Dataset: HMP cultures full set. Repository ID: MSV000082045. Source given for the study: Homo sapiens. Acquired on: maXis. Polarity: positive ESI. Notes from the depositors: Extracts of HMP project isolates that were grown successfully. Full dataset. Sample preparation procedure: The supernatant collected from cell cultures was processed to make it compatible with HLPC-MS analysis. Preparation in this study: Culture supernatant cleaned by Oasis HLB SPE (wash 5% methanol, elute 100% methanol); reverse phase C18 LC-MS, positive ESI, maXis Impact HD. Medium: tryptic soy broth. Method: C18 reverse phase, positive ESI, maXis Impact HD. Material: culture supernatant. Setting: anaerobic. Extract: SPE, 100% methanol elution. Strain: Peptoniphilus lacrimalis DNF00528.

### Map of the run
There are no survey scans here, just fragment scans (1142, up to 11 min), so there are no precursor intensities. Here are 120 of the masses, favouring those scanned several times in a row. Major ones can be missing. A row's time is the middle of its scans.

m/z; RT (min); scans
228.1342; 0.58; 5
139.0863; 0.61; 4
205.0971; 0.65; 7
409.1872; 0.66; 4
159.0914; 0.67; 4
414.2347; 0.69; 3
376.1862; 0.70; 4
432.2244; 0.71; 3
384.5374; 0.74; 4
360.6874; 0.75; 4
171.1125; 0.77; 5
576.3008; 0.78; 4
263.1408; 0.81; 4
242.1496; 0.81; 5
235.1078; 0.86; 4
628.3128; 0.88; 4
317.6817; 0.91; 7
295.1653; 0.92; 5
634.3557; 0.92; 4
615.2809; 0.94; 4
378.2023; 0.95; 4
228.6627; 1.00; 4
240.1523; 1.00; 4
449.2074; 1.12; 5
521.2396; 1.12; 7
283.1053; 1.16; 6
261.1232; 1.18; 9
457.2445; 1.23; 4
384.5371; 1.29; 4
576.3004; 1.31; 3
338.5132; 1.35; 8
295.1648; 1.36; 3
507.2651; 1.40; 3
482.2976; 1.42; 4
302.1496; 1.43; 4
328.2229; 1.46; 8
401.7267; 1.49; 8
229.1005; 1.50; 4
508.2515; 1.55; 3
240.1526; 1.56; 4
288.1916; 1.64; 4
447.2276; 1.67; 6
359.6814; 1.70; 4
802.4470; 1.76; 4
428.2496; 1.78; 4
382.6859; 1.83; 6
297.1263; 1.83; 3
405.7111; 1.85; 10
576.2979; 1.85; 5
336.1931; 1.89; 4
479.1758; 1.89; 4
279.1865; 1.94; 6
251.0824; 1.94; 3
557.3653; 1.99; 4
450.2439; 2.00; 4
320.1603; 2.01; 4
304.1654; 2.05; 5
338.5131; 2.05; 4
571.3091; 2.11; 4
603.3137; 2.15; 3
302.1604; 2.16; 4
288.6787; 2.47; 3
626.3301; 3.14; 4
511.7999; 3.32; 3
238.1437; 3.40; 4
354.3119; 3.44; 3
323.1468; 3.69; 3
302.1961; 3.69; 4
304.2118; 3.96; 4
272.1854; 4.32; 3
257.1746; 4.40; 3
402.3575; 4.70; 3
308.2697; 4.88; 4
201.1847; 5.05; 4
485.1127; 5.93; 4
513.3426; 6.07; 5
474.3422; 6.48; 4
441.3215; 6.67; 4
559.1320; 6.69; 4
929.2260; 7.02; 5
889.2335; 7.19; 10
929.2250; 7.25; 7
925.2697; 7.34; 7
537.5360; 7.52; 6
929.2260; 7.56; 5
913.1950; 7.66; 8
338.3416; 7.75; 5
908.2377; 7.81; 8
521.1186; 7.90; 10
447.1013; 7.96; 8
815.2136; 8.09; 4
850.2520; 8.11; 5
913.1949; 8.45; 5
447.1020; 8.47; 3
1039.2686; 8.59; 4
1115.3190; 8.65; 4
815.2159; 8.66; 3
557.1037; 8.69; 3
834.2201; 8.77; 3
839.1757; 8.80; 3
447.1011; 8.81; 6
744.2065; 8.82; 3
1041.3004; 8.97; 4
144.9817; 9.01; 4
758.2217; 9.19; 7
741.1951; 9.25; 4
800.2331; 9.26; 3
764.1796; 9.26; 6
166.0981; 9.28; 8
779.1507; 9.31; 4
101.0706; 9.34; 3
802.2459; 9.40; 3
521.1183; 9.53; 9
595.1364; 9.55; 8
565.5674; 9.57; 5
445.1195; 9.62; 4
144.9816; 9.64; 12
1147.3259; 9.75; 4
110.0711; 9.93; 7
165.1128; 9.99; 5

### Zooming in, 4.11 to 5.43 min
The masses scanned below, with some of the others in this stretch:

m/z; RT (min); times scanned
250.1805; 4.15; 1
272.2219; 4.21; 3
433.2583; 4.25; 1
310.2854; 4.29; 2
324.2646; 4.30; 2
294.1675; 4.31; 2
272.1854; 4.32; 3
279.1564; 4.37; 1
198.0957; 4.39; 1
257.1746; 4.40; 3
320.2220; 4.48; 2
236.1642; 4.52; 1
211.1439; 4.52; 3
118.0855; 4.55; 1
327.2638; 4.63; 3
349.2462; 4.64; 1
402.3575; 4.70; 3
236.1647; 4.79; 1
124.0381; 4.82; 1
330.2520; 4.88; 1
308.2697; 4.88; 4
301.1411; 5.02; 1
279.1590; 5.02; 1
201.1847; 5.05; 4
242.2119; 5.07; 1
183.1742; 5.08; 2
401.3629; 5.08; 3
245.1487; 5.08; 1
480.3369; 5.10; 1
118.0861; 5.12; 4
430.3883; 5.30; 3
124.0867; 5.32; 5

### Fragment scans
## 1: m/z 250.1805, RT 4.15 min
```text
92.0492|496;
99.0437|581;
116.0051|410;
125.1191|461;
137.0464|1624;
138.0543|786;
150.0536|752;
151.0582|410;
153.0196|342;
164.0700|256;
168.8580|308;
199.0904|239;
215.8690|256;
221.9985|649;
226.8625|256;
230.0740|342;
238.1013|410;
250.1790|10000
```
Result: Ion formula probably C15H24NO2+.
Possible structures for C15H23NO2 [M+H]+ (probability): 13% 6-nonylpyridine-3-carboxylic acid, CCCCCCCCCc1ccc(C(=O)O)cn1; 12% 4-(octylamino)benzoic acid, CCCCCCCCNc1ccc(C(=O)O)cc1; 75% other
Peak assignments: 92.0492 = C6H6N+; 99.0437 = C5H7O2+; 137.0464 = C7H7NO2+•; 138.0543 = C7H8NO2+; 150.0536 = C8H8NO2+; 164.0700 = C9H10NO2+ (C6H14 lost); 250.1790 = C15H24NO2+ precursor

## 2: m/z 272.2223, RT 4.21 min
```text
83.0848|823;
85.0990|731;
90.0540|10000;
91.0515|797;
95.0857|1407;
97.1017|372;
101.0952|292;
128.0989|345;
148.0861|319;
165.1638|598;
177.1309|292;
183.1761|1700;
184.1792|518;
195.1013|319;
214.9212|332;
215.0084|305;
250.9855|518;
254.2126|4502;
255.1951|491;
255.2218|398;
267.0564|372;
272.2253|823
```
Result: C15H30NO3+; most likely C15H29NO3 as [M+H]+. No structure assigned.
Possible structures for C15H29NO3 [M+H]+ (probability): 20% 2-(dodecanoylamino)propanoic acid, CCCCCCCCCCCC(=O)NC(C)C(=O)O; 11% 3-(dodecanoylamino)propanoic acid, CCCCCCCCCCCC(=O)NCCC(=O)O; 3% N-Dodecanoyl-N-methylglycine, CCCCCCCCCCCC(=O)N(C)CC(=O)O; 66% other
Peak assignments: 83.0848 = C6H11+; 90.0540 = C3H8NO2+; 95.0857 = C7H11+; 165.1638 = C12H21+; 254.2126 = C15H28NO2+ (H2O lost); 255.1951 = C15H27O3+ (NH3 lost)

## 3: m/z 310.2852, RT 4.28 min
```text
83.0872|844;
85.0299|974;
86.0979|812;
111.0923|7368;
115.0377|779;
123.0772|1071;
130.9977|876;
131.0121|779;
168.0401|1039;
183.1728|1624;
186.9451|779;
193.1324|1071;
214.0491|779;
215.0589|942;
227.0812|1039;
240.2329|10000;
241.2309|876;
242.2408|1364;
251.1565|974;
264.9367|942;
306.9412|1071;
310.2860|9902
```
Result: Low-mass fragments fit 111.0923 C6H11N2+. Ranked ion formulas (unconfirmed): C18H36N3O+, score 0.10.

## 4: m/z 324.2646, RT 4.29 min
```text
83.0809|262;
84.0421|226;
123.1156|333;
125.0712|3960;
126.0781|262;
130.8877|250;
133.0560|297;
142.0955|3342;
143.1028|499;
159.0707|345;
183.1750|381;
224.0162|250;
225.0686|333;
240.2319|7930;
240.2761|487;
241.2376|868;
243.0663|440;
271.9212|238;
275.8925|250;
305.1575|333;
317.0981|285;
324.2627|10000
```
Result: C18H34N3O2+; most likely C18H33N3O2 as [M+H]+. No structure assigned.
Peak assignments: 123.1156 = C9H15+; 125.0712 = C6H9N2O+; 183.1750 = C12H23O+; 240.2319 = C15H30NO+ (C3H4N2O lost); 324.2627 = C18H34N3O2+ precursor

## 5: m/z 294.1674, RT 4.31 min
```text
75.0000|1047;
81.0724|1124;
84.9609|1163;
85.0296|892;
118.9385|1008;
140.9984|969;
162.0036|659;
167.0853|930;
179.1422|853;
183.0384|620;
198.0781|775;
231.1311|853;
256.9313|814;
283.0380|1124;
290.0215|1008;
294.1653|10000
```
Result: Ion formula probably C14H25NNaO4+. This ion alone may not settle the call.

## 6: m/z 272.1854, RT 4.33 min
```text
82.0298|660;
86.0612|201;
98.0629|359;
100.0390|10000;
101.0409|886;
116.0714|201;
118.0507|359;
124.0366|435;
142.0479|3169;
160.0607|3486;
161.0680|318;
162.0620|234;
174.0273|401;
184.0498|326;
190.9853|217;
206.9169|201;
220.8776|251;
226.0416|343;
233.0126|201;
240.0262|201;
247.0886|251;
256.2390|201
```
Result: Ion formula C14H26NO4+; adduct and structure open. A better scan would help confirm this.
Peak assignments: 100.0390 = C4H6NO2+; 160.0607 = C6H10NO4+

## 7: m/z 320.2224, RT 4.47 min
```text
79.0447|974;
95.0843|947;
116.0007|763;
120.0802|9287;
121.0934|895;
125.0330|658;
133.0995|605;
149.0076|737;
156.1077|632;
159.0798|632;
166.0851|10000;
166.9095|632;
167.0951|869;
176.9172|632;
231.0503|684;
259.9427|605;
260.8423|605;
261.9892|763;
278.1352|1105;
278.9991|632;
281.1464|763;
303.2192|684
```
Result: [M+H]+ of C19H29NO3; probably Phe-C10:0, CCCCCCCCCC(=O)NC(Cc1ccccc1)C(=O)O or a near isomer.
Possible structures for C19H29NO3 [M+H]+ (probability): 43% Phe-C10:0, CCCCCCCCCC(=O)NC(Cc1ccccc1)C(=O)O; 4% 2-(3,7-dimethyloctanoylamino)-3-phenylpropanoic acid, CC(C)CCCC(C)CC(=O)NC(Cc1ccccc1)C(=O)O; 53% other
Peak assignments: 95.0843 = C7H11+; 120.0802 = C8H10N+; 159.0798 = C11H11O+; 166.0851 = C9H12NO2+

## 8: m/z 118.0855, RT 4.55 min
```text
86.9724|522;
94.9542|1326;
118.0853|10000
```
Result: Ion formula probably C5H12NO2+. A better scan would help confirm this.

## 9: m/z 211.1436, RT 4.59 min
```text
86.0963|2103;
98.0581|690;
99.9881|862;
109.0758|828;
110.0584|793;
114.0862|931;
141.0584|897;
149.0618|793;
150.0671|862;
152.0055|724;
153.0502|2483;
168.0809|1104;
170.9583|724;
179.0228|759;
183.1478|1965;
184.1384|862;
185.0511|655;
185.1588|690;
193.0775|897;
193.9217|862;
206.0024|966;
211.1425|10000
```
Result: C11H19N2O2+; most likely C11H18N2O2 as [M+H]+. No structure assigned.

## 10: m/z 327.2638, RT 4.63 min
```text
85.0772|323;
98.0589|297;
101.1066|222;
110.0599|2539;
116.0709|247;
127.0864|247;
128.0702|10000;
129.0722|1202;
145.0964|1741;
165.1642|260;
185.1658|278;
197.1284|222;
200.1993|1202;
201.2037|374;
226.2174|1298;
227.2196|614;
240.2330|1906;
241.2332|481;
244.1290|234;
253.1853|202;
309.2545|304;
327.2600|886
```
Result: C18H35N2O3+; most likely C18H34N2O3 as [M+H]+. No structure assigned. A better scan would help confirm this.
Peak assignments: 110.0599 = C6H8NO+; 128.0702 = C6H10NO2+; 145.0964 = C6H13N2O2+; 200.1993 = C12H26NO+; 226.2174 = C14H28NO+; 240.2330 = C15H30NO+ (C3H5NO2 lost); 327.2600 = C18H35N2O3+ precursor

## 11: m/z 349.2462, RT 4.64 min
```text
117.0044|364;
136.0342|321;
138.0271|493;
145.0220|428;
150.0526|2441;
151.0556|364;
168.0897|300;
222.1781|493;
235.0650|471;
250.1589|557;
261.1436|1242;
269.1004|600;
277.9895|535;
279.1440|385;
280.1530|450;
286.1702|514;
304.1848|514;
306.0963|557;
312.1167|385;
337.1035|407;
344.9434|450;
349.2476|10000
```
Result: Comes out with scan 10, and the two masses fit one molecule, C18H34N2O3, as [M+H]+ there and [M+Na]+ here. That would make the ion C18H34N2NaO3+.

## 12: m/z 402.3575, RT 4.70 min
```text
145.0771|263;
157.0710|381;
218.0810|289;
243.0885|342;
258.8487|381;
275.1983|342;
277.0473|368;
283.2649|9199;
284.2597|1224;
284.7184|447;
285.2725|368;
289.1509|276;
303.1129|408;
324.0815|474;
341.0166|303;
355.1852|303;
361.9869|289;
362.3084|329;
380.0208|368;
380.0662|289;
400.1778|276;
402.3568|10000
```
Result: Ion formula probably C23H48NO4+.

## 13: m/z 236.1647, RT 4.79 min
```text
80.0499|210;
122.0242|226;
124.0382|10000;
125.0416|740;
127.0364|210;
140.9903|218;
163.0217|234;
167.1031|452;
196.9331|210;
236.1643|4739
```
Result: C14H22NO2+; most likely C14H21NO2 as [M+H]+. No structure assigned. A better scan would help confirm this.
Possible structures for C14H21NO2 [M+H]+ (probability): 11% octan-2-yl pyridine-4-carboxylate, CCCCCCC(C)OC(=O)c1ccncc1; 89% other
Peak assignments: 124.0382 = C6H6NO2+; 236.1643 = C14H22NO2+ precursor

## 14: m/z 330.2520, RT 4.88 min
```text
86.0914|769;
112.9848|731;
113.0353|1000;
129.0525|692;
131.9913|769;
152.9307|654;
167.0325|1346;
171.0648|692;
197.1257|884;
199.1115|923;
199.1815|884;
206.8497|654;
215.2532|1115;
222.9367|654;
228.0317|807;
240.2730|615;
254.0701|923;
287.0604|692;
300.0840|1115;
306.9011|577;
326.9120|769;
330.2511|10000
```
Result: Ion formula C18H33N3NaO+; adduct and structure open. This ion alone may not settle the call.

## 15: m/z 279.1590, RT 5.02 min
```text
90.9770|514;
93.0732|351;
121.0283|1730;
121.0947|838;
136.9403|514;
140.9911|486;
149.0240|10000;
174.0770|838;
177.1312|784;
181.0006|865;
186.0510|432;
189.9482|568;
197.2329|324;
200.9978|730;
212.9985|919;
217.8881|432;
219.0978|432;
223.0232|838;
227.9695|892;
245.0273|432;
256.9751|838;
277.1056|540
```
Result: C16H23O4+; most likely C16H22O4 as [M+H]+. No structure assigned. Class: Benzene and substituted derivatives.
Possible structures for C16H22O4 [M+H]+ (probability): 5% Dibutyl phthalate, CCCCOC(=O)c1ccccc1C(=O)OCCCC; 3% Octyl hydrogen phthalate, CCCCCCCCOC(=O)c1ccccc1C(=O)O; 3% 2-O-pentyl 1-O-propyl benzene-1,2-dicarboxylate, CCCCCOC(=O)c1ccccc1C(=O)OCCC (in silico); 89% other
Peak assignments: 121.0283 = C7H5O2+; 149.0240 = C8H5O3+

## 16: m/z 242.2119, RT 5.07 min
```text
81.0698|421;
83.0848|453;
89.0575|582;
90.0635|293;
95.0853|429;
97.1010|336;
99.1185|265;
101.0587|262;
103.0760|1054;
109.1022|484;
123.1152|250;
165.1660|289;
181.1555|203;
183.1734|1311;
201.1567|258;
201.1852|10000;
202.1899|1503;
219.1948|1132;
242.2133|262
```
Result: Ion formula probably C14H28NO2+.
Peak assignments: 81.0698 = C6H9+; 83.0848 = C6H11+; 95.0853 = C7H11+; 103.0760 = C5H11O2+; 183.1734 = C12H23O+ (C2H5NO lost); 201.1852 = C12H25O2+ (C2H3N lost); 242.2133 = C14H28NO2+ precursor

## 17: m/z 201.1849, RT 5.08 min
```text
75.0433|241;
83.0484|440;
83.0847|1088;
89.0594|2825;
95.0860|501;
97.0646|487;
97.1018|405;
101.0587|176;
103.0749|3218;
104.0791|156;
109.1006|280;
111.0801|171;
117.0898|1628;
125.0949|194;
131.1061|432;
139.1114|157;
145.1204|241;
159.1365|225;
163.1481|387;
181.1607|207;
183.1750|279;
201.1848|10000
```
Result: Ion formula C12H25O2+; adduct and structure open. Class: Fatty Acyls.
Peak assignments: 75.0433 = C3H7O2+; 83.0484 = C5H7O+; 83.0847 = C6H11+; 95.0860 = C7H11+; 97.0646 = C6H9O+; 97.1018 = C7H13+; 101.0587 = C5H9O2+; 103.0749 = C5H11O2+ (C7H14 lost); 109.1006 = C8H13+; 117.0898 = C6H13O2+ (C6H12 lost); 131.1061 = C7H15O2+ (C5H10 lost); 139.1114 = C9H15O+; 159.1365 = C9H19O2+ (C3H6 lost); 183.1750 = C12H23O+ (H2O lost); 201.1848 = C12H25O2+ precursor

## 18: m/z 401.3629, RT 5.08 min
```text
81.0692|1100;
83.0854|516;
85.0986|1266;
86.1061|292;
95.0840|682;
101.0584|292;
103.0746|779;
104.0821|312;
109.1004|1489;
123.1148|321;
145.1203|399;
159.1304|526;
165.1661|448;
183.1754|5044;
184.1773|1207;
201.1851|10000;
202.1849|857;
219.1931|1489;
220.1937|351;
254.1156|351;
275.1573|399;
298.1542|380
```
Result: Ion formula C24H49O4+; adduct and structure open. A better scan would help confirm this.
Peak assignments: 81.0692 = C6H9+; 83.0854 = C6H11+; 103.0746 = C5H11O2+; 109.1004 = C8H13+; 201.1851 = C12H25O2+

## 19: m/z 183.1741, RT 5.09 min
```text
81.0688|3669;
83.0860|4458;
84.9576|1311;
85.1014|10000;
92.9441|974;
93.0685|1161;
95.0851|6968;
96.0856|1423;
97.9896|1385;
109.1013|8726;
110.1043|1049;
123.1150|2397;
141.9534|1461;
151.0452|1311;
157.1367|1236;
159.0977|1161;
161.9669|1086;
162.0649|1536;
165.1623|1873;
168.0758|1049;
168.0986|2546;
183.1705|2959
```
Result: C12H23O+; most likely C12H22O as [M+H]+. No structure assigned. A better scan would help confirm this.
Possible structures for C12H22O [M+H]+ (probability): 22% Geosmin, CC1CCCC2(C)CCCCC12O; 5% 1,4a-dimethyl-2,3,4,5,6,7,8,8a-octahydro-1H-naphthalen-2-ol, CC1C(O)CCC2(C)CCCCC12; 73% other
Peak assignments: 81.0688 = C6H9+; 83.0860 = C6H11+; 85.1014 = C6H13+ (C6H10O lost); 93.0685 = C7H9+; 95.0851 = C7H11+ (C5H12O lost); 109.1013 = C8H13+ (C4H10O lost); 165.1623 = C12H21+ (H2O lost)

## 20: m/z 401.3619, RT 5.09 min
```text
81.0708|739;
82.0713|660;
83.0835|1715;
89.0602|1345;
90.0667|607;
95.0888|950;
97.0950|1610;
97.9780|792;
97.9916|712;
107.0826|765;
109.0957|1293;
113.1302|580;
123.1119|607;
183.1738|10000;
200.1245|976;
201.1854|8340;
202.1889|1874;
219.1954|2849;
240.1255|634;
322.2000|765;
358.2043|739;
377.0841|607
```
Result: Ion formula C24H49O4+; adduct and structure open.
Peak assignments: 81.0708 = C6H9+; 183.1738 = C12H23O+; 201.1854 = C12H25O2+; 219.1954 = C12H27O3+

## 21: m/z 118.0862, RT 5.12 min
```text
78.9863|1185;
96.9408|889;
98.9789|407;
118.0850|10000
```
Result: Ion formula C5H12NO2+; adduct and structure open.

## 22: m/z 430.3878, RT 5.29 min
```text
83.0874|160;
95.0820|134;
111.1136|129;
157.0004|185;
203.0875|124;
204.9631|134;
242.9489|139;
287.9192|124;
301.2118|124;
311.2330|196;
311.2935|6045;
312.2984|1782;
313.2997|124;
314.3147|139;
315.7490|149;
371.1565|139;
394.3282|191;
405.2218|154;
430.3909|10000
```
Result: Ion formula C25H52NO4+; adduct and structure open. A better scan would help confirm this.
Possible structures for C25H52NO4 [M]+ (probability): 32% bis(2-hydroxyethyl)-methyl-(2-octadecanoyloxyethyl)azanium, CCCCCCCCCCCCCCCCCC(=O)OCC[N+](C)(CCO)CCO; 68% other
Peak assignments: 311.2935 = C20H39O2+; 430.3909 = C25H52NO4+ precursor

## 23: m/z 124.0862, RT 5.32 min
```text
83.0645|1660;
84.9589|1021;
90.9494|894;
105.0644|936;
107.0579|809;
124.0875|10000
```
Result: C6H10N3+; most likely C6H9N3 as [M+H]+. No structure assigned.

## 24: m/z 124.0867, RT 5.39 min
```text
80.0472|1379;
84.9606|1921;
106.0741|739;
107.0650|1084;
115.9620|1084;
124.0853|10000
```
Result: C6H10N3+; most likely C6H9N3 as [M+H]+. No structure assigned.

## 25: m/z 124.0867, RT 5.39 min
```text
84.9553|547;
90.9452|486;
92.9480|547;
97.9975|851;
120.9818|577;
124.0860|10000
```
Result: Ion formula probably C6H10N3+.

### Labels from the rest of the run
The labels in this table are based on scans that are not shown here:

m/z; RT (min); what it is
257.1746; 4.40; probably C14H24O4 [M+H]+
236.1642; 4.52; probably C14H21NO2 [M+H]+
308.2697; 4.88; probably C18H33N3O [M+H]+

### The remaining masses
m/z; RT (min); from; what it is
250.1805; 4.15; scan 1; tentatively C15H24NO2+
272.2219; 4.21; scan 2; probably C15H29NO3 [M+H]+
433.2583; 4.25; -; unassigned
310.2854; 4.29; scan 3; unassigned
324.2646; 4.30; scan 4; probably C18H33N3O2 [M+H]+
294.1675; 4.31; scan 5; tentatively C14H25NNaO4+
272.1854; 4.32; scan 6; probably C14H26NO4+
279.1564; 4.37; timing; probably [M+Na]+ of the molecule that gives 257.1746 (C14H24O4)
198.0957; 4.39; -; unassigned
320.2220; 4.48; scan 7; likely Phe-C10:0 or an isomer, C19H29NO3 [M+H]+
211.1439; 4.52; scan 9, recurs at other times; probably C11H18N2O2 [M+H]+ (perhaps background, or a peak's tail)
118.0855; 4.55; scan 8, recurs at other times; tentatively C5H12NO2+ (perhaps background, or a peak's tail)
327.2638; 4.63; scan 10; probably C18H34N2O3 [M+H]+
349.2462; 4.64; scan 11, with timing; probably [M+Na]+ of the molecule that gives 327.2638 (C18H34N2O3)
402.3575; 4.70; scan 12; tentatively C23H48NO4+
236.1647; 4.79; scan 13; probably C14H21NO2 [M+H]+
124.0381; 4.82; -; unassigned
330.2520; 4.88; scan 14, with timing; probably [M+Na]+ of the molecule that gives 308.2697 (C18H33N3O)
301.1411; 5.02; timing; probably [M+Na]+ of the molecule that gives 279.1590 (C16H22O4)
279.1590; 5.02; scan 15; probably C16H22O4 [M+H]+
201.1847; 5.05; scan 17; C12H25O2+
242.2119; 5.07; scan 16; tentatively C14H28NO2+
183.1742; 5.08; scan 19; probably C12H22O [M+H]+
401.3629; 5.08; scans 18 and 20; probably C24H49O4+
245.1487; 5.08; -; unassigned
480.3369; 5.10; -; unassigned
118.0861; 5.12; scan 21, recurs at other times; probably C5H12NO2+ (perhaps background, or a peak's tail)
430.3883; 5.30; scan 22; probably C25H52NO4+
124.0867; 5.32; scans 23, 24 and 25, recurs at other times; probably C6H9N3 [M+H]+ (perhaps background, or a peak's tail)

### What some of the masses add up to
- At 4.40 min, 2 masses probably come from one molecule, C14H24O4: 257.1746 [M+H]+ and 279.1564 [M+Na]+.
- At 4.63 min, 2 masses probably come from one molecule, C18H34N2O3: 327.2638 [M+H]+ and 349.2462 [M+Na]+.
- At 4.88 min, 2 masses probably come from one molecule, C18H33N3O: 308.2697 [M+H]+ and 330.2520 [M+Na]+.
- At 5.02 min, 2 masses probably come from one molecule, C16H22O4: 279.1590 [M+H]+ and 301.1411 [M+Na]+.